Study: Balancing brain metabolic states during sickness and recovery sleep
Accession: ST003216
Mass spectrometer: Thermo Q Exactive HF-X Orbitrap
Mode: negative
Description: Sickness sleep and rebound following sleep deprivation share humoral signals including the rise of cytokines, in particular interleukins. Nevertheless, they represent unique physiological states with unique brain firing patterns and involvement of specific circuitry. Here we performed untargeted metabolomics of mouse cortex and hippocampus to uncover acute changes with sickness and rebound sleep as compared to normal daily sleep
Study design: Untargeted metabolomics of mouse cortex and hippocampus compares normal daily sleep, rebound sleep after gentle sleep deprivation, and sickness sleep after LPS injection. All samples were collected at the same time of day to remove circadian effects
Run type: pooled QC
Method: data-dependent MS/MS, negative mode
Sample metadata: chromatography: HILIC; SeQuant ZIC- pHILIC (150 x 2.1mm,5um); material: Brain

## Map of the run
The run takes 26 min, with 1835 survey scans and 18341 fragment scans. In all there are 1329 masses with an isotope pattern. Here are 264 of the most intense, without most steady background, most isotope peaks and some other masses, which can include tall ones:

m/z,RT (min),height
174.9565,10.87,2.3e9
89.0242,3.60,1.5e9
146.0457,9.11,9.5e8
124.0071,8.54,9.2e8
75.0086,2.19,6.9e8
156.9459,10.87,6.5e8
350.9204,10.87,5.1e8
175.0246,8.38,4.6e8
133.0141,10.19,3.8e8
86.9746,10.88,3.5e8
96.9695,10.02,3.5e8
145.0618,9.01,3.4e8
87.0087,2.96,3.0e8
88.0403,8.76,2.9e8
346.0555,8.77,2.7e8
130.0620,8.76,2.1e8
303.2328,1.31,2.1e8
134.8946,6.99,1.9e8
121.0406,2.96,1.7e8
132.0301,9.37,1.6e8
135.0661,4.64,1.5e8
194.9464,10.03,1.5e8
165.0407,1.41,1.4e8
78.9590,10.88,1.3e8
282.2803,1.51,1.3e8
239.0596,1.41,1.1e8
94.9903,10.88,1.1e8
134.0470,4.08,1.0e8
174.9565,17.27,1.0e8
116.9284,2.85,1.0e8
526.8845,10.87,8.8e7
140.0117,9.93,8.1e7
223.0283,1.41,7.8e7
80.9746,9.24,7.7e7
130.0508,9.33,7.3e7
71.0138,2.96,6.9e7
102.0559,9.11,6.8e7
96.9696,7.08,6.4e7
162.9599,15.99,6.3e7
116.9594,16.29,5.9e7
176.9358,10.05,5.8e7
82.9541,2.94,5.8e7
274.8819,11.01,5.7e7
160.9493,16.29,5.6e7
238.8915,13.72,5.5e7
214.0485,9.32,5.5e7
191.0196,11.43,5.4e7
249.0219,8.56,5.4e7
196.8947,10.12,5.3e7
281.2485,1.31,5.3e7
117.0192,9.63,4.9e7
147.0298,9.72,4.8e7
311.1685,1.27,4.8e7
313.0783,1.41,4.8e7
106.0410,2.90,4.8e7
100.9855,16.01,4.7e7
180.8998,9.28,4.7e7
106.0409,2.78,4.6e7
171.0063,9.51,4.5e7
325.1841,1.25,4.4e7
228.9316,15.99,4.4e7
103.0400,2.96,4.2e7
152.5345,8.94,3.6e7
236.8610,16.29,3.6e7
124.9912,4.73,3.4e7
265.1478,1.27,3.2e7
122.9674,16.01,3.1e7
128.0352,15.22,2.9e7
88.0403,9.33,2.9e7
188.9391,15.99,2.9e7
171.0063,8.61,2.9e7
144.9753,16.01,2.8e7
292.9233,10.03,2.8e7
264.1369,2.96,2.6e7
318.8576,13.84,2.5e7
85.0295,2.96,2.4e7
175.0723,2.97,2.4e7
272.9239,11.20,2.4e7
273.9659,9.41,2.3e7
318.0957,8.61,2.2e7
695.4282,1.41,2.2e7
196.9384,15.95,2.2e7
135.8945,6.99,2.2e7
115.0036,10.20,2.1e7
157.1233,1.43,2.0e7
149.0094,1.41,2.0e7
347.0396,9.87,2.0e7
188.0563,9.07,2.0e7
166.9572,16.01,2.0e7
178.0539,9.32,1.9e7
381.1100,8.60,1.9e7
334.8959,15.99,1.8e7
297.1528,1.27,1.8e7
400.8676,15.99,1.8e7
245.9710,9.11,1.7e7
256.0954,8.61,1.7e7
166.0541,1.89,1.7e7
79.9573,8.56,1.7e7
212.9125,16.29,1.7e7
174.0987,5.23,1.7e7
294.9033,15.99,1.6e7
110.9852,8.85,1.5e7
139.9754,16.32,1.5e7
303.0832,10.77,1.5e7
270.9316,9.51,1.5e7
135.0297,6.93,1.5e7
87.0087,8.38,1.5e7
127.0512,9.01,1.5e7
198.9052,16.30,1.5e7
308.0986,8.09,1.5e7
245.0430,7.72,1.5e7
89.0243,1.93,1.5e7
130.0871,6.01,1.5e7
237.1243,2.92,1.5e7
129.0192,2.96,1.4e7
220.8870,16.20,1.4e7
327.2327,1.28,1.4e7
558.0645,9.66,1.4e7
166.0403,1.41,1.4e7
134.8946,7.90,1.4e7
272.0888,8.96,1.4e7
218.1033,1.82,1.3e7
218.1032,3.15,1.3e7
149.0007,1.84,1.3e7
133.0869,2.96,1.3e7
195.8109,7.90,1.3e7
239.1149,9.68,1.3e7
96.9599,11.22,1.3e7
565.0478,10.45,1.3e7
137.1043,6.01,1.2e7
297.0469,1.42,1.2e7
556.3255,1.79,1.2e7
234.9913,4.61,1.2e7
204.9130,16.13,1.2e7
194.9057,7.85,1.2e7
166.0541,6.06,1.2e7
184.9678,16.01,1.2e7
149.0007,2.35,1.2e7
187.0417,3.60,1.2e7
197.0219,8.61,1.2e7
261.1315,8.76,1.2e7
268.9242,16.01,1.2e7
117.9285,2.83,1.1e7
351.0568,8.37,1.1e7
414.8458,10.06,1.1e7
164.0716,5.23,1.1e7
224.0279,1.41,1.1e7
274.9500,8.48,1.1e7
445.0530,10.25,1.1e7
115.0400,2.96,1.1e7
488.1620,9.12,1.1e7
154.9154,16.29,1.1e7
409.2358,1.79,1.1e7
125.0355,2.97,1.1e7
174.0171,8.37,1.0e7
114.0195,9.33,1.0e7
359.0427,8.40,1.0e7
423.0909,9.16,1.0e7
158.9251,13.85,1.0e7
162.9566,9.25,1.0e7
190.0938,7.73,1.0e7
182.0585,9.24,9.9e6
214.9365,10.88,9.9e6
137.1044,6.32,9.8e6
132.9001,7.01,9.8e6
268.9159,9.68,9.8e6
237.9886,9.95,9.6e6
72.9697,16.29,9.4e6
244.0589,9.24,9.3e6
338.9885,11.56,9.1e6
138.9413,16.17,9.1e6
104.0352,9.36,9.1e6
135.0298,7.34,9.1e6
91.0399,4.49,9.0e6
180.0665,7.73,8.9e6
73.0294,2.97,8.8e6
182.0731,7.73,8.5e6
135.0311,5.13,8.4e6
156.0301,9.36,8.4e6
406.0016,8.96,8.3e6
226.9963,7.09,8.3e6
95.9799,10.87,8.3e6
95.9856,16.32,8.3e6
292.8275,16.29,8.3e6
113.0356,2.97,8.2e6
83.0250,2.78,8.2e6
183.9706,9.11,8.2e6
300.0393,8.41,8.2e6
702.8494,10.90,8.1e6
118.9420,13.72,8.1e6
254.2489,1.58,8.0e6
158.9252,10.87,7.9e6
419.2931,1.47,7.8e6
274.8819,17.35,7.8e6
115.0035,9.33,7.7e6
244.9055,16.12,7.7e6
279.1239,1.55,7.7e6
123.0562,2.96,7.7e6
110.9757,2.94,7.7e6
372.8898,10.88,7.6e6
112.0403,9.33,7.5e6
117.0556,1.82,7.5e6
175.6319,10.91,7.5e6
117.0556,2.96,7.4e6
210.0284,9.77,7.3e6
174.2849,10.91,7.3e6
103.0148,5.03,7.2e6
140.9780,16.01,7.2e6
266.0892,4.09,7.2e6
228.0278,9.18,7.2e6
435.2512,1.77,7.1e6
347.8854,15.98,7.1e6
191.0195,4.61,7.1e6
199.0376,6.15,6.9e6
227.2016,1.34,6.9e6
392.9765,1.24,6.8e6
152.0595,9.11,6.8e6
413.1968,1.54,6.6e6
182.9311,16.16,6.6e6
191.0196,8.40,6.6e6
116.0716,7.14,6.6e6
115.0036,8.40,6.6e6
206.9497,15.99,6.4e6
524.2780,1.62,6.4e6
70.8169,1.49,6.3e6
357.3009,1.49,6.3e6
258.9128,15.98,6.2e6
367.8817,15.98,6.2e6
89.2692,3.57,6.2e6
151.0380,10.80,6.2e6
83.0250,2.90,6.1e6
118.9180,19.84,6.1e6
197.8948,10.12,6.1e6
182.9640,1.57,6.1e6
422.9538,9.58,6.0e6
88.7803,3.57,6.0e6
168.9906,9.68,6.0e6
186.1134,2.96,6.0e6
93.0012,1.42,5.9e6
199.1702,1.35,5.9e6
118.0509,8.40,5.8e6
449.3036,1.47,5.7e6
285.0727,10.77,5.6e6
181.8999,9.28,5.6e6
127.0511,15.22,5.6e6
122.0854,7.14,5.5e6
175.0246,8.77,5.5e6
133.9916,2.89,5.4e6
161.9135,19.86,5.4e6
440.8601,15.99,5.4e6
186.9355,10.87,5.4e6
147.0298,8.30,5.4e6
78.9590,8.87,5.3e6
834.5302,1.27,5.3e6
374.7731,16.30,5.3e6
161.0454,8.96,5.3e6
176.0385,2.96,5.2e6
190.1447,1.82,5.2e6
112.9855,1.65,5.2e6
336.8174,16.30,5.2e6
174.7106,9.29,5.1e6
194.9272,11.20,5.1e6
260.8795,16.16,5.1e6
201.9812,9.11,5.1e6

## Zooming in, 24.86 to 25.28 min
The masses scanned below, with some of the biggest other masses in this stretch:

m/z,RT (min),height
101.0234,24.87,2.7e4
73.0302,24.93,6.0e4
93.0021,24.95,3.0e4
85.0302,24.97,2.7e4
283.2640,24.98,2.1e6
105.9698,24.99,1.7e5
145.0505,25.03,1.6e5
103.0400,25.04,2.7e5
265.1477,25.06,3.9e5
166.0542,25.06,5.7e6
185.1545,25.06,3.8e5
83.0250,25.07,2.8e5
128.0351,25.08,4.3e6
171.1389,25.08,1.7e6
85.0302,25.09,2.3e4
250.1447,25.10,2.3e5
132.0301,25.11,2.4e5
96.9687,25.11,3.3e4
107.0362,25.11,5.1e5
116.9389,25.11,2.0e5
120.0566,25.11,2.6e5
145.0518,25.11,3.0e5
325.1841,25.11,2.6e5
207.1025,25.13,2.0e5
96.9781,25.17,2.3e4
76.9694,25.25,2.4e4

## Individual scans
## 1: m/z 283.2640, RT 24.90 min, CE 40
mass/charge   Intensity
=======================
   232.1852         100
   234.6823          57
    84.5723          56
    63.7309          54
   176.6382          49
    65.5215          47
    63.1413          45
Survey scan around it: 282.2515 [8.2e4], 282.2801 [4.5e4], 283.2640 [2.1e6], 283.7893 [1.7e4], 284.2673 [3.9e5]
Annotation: Best ion formula, uncertain: C18H35O2-. A better scan would help confirm this. Some main peaks are unassigned, so the spectrum may be mixed.

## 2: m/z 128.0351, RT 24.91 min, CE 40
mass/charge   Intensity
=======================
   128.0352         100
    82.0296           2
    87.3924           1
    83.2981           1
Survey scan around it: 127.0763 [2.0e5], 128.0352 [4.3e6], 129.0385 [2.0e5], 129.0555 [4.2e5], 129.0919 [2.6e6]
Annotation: Neutral losses: CH2O2 to 82.0296. Ion formula C5H6NO3-; adduct and structure open. A better scan would help confirm this.

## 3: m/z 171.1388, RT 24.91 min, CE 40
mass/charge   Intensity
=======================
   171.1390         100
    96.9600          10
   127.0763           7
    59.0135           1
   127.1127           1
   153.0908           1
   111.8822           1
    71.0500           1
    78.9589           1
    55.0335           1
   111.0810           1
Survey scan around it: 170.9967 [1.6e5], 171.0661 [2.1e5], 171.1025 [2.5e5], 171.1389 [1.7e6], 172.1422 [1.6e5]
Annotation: C10H19O2-; most likely C10H20O2 as [M-H]-. No structure assigned.

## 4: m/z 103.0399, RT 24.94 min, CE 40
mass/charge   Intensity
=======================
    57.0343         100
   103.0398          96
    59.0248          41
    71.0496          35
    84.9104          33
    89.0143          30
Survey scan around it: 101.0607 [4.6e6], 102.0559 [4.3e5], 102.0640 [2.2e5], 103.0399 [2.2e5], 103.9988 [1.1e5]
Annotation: Neutral losses: CH2O2 to 57.0343. Ion formula C4H7O3-; adduct and structure open.

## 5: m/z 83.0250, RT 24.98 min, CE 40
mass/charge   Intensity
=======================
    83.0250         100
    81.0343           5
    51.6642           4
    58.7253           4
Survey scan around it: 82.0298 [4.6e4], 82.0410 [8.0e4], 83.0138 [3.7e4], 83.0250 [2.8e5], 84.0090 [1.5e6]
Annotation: Ion formula C3H3N2O-; adduct and structure open. A better scan would help confirm this.

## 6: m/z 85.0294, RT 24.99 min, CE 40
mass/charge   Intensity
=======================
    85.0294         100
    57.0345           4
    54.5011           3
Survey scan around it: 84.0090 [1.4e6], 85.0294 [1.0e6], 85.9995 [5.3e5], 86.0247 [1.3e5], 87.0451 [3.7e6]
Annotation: Neutral losses: CO to 57.0345. Ion formula C4H5O2-; adduct and structure open. Possibly formed in the source.

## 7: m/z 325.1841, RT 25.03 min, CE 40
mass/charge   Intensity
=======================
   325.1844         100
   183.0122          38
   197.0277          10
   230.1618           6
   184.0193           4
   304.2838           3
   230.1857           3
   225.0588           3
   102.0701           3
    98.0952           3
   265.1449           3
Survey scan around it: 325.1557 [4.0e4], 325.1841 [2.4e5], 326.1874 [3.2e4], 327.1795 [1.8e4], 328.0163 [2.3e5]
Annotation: Peaks explained: 225.0588 C11H13O3S-, 197.0277 C9H9O3S-, 183.0122 C8H7O3S-. C18H29O3S-; most likely C18H30O3S as [M-H]-. No structure assigned.
Ranked candidates for C18H30O3S [M-H]-:
- 4-dodecan-6-ylbenzenesulfonic acid, CCCCCCC(CCCCC)c1ccc(S(=O)(=O)O)cc1: 0.24
- 4-dodecan-3-ylbenzenesulfonic acid, CCCCCCCCCC(CC)c1ccc(S(=O)(=O)O)cc1: 0.13
- 4-dodecan-5-ylbenzenesulfonic acid, CCCCCCCC(CCCC)c1ccc(S(=O)(=O)O)cc1: 0.11
- Dodecylbenzenesulfonic acid, CCCCCCCCCCCCc1ccc(S(=O)(=O)O)cc1: 0.05
- 4-dodecan-4-ylbenzenesulfonic acid, CCCCCCCCC(CCC)c1ccc(S(=O)(=O)O)cc1: 0.04
- none of these: 0.43

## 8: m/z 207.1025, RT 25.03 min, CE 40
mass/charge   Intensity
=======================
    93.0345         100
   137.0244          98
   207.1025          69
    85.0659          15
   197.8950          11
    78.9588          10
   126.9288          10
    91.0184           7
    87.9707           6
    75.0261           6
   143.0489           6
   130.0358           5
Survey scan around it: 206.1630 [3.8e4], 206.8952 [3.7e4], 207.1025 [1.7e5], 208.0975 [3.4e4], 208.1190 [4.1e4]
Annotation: Assigned ions: 137.0244 C7H5O3-, 93.0345 C6H5O-, 85.0659 C5H9O-. C12H15O3-; most likely C12H16O3 as [M-H]-. No structure assigned. Class: Benzene and substituted derivatives.
Ranked candidates for C12H16O3 [M-H]-:
- Isoamyl salicylate, CC(C)CCOC(=O)c1ccccc1O: 0.36
- Amyl salicylate, CCCCCOC(=O)c1ccccc1O: 0.21
- 2-methylbutyl 2-hydroxybenzoate, CCC(C)COC(=O)c1ccccc1O: 0.04
- none of these: 0.39

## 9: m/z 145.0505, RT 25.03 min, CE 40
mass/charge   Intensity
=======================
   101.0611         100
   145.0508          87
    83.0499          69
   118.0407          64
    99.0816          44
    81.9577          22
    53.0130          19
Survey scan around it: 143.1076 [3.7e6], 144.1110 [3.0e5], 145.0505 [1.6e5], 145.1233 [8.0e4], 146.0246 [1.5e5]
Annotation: Ion formula C6H9O4-; adduct and structure open. Class: Fatty Acyls.

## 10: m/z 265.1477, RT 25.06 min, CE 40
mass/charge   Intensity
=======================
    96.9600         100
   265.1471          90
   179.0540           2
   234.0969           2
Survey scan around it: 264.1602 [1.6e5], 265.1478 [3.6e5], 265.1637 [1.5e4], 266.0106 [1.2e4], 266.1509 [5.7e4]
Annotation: C12H25O4S-; most likely C12H26O4S as [M-H]-. No structure assigned.

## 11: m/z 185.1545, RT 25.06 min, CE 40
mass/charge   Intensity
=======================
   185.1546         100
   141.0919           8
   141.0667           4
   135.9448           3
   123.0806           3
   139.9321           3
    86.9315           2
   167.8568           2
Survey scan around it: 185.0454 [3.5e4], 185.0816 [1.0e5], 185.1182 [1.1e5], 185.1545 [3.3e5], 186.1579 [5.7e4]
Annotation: Ion formula C11H21O2-; adduct and structure open. A better scan would help confirm this.

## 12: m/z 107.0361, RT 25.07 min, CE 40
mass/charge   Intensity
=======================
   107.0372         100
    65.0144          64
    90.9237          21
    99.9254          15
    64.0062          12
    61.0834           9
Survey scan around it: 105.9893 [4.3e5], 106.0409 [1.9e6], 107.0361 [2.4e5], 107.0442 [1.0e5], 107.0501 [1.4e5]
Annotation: C4H3N4-; most likely C4H4N4 as [M-H]-. No structure assigned.

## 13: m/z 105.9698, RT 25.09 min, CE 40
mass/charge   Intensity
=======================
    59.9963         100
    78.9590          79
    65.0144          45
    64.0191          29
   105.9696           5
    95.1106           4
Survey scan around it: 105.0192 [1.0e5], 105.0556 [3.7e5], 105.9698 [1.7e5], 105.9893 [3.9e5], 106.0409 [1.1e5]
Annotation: Neutral losses: HCN to 78.9590. No formula scored well. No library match. The spectrum may be mixed.

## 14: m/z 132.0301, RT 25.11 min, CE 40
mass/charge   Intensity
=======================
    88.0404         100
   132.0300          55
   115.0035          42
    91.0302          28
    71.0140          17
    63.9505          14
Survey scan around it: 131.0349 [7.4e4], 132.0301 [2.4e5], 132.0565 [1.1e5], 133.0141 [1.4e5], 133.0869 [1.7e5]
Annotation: Ion formula C4H6NO4-; adduct and structure open.

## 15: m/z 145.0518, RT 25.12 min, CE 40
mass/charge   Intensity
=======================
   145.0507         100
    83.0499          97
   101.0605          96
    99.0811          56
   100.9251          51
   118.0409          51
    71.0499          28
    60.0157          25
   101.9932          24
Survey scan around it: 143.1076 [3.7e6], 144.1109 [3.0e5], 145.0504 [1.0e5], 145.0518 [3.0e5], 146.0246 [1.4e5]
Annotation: Ion formula C6H9O4-; adduct and structure open.

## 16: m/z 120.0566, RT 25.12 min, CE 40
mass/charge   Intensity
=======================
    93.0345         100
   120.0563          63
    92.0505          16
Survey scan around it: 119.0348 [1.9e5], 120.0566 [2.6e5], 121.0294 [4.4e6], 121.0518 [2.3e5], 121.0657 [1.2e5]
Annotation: C6H6N3-; most likely C6H7N3 as [M-H]-. No structure assigned.

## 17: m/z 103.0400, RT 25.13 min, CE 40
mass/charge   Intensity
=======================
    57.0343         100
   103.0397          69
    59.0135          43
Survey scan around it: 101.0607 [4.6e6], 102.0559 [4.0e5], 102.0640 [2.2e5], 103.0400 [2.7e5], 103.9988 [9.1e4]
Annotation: Fragments: 59.0135 C2H3O2-, 57.0343 C3H5O-. Ion formula C4H7O3-; adduct and structure open.

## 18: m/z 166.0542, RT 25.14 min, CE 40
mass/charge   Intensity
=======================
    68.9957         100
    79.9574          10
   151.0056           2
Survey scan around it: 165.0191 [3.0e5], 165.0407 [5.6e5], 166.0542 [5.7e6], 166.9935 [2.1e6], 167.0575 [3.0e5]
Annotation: Best ion formula, uncertain: C5H12NO3S-. A better scan would help confirm this. Some main peaks are unassigned, so the spectrum may be mixed.

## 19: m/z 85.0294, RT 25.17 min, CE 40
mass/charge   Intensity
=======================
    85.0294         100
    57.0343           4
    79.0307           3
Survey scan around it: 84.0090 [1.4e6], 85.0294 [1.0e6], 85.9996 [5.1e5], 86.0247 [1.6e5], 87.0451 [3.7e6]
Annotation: Ion formula C4H5O2-; adduct and structure open. This ion alone may not settle the call.

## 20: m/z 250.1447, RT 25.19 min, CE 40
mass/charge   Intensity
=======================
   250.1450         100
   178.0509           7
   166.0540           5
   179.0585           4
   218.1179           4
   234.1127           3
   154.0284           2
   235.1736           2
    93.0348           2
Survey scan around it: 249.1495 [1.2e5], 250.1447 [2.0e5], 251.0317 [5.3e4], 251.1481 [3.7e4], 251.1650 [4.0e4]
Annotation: Neutral losses: CH4O to 218.1179. C14H20NO3-; most likely C14H21NO3 as [M-H]-. No structure assigned.

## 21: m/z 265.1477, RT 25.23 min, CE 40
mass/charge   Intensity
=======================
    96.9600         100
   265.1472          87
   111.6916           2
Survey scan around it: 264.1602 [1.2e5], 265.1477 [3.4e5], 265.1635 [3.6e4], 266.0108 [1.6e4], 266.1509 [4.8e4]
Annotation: C12H25O4S-; most likely C12H26O4S as [M-H]-. No structure assigned. A better scan would help confirm this.

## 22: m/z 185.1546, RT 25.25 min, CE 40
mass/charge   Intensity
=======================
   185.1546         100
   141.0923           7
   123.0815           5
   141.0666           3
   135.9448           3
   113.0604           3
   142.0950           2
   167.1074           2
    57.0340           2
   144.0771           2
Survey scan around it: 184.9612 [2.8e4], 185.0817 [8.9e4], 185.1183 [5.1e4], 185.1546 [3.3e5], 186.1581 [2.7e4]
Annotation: C11H21O2-; most likely C11H22O2 as [M-H]-. No structure assigned.

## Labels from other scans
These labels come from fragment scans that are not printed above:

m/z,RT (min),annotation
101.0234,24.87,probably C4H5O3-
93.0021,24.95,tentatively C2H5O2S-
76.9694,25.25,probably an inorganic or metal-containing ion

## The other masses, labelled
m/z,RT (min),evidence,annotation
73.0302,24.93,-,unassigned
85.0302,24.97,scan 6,probably C4H5O2-
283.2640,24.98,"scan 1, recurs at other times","tentatively C18H35O2- (the spectrum may be mixed) (perhaps background, or a peak's tail)"
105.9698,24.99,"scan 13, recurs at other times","unassigned (perhaps background, or a peak's tail)"
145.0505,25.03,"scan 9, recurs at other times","C6H9O4- (perhaps background, or a peak's tail)"
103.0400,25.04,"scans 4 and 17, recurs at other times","probably C4H7O3- (perhaps background, or a peak's tail)"
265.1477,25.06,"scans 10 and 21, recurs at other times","probably C12H26O4S [M-H]- (perhaps background, or a peak's tail)"
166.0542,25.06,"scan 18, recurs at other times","tentatively C5H12NO3S- (the spectrum may be mixed) (perhaps background, or a peak's tail)"
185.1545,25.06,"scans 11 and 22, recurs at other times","probably C11H22O2 [M-H]- (perhaps background, or a peak's tail)"
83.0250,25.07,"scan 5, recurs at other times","probably C3H3N2O- (perhaps background, or a peak's tail)"
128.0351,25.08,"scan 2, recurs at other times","probably C5H6NO3- (perhaps background, or a peak's tail)"
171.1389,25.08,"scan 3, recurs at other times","probably C10H20O2 [M-H]- (perhaps background, or a peak's tail)"
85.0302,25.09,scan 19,probably C4H5O2-
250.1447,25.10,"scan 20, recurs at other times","probably C14H21NO3 [M-H]- (perhaps background, or a peak's tail)"
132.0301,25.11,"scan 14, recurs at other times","C4H6NO4- (perhaps background, or a peak's tail)"
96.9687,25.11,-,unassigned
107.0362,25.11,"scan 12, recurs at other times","probably C4H4N4 [M-H]- (perhaps background, or a peak's tail)"
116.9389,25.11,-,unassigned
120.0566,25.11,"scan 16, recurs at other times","probably C6H7N3 [M-H]- (perhaps background, or a peak's tail)"
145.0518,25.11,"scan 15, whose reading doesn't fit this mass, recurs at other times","unassigned (perhaps background, or a peak's tail)"
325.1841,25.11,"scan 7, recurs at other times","probably C18H30O3S [M-H]- (perhaps background, or a peak's tail)"
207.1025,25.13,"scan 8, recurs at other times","probably C12H16O3 [M-H]- (perhaps background, or a peak's tail)"
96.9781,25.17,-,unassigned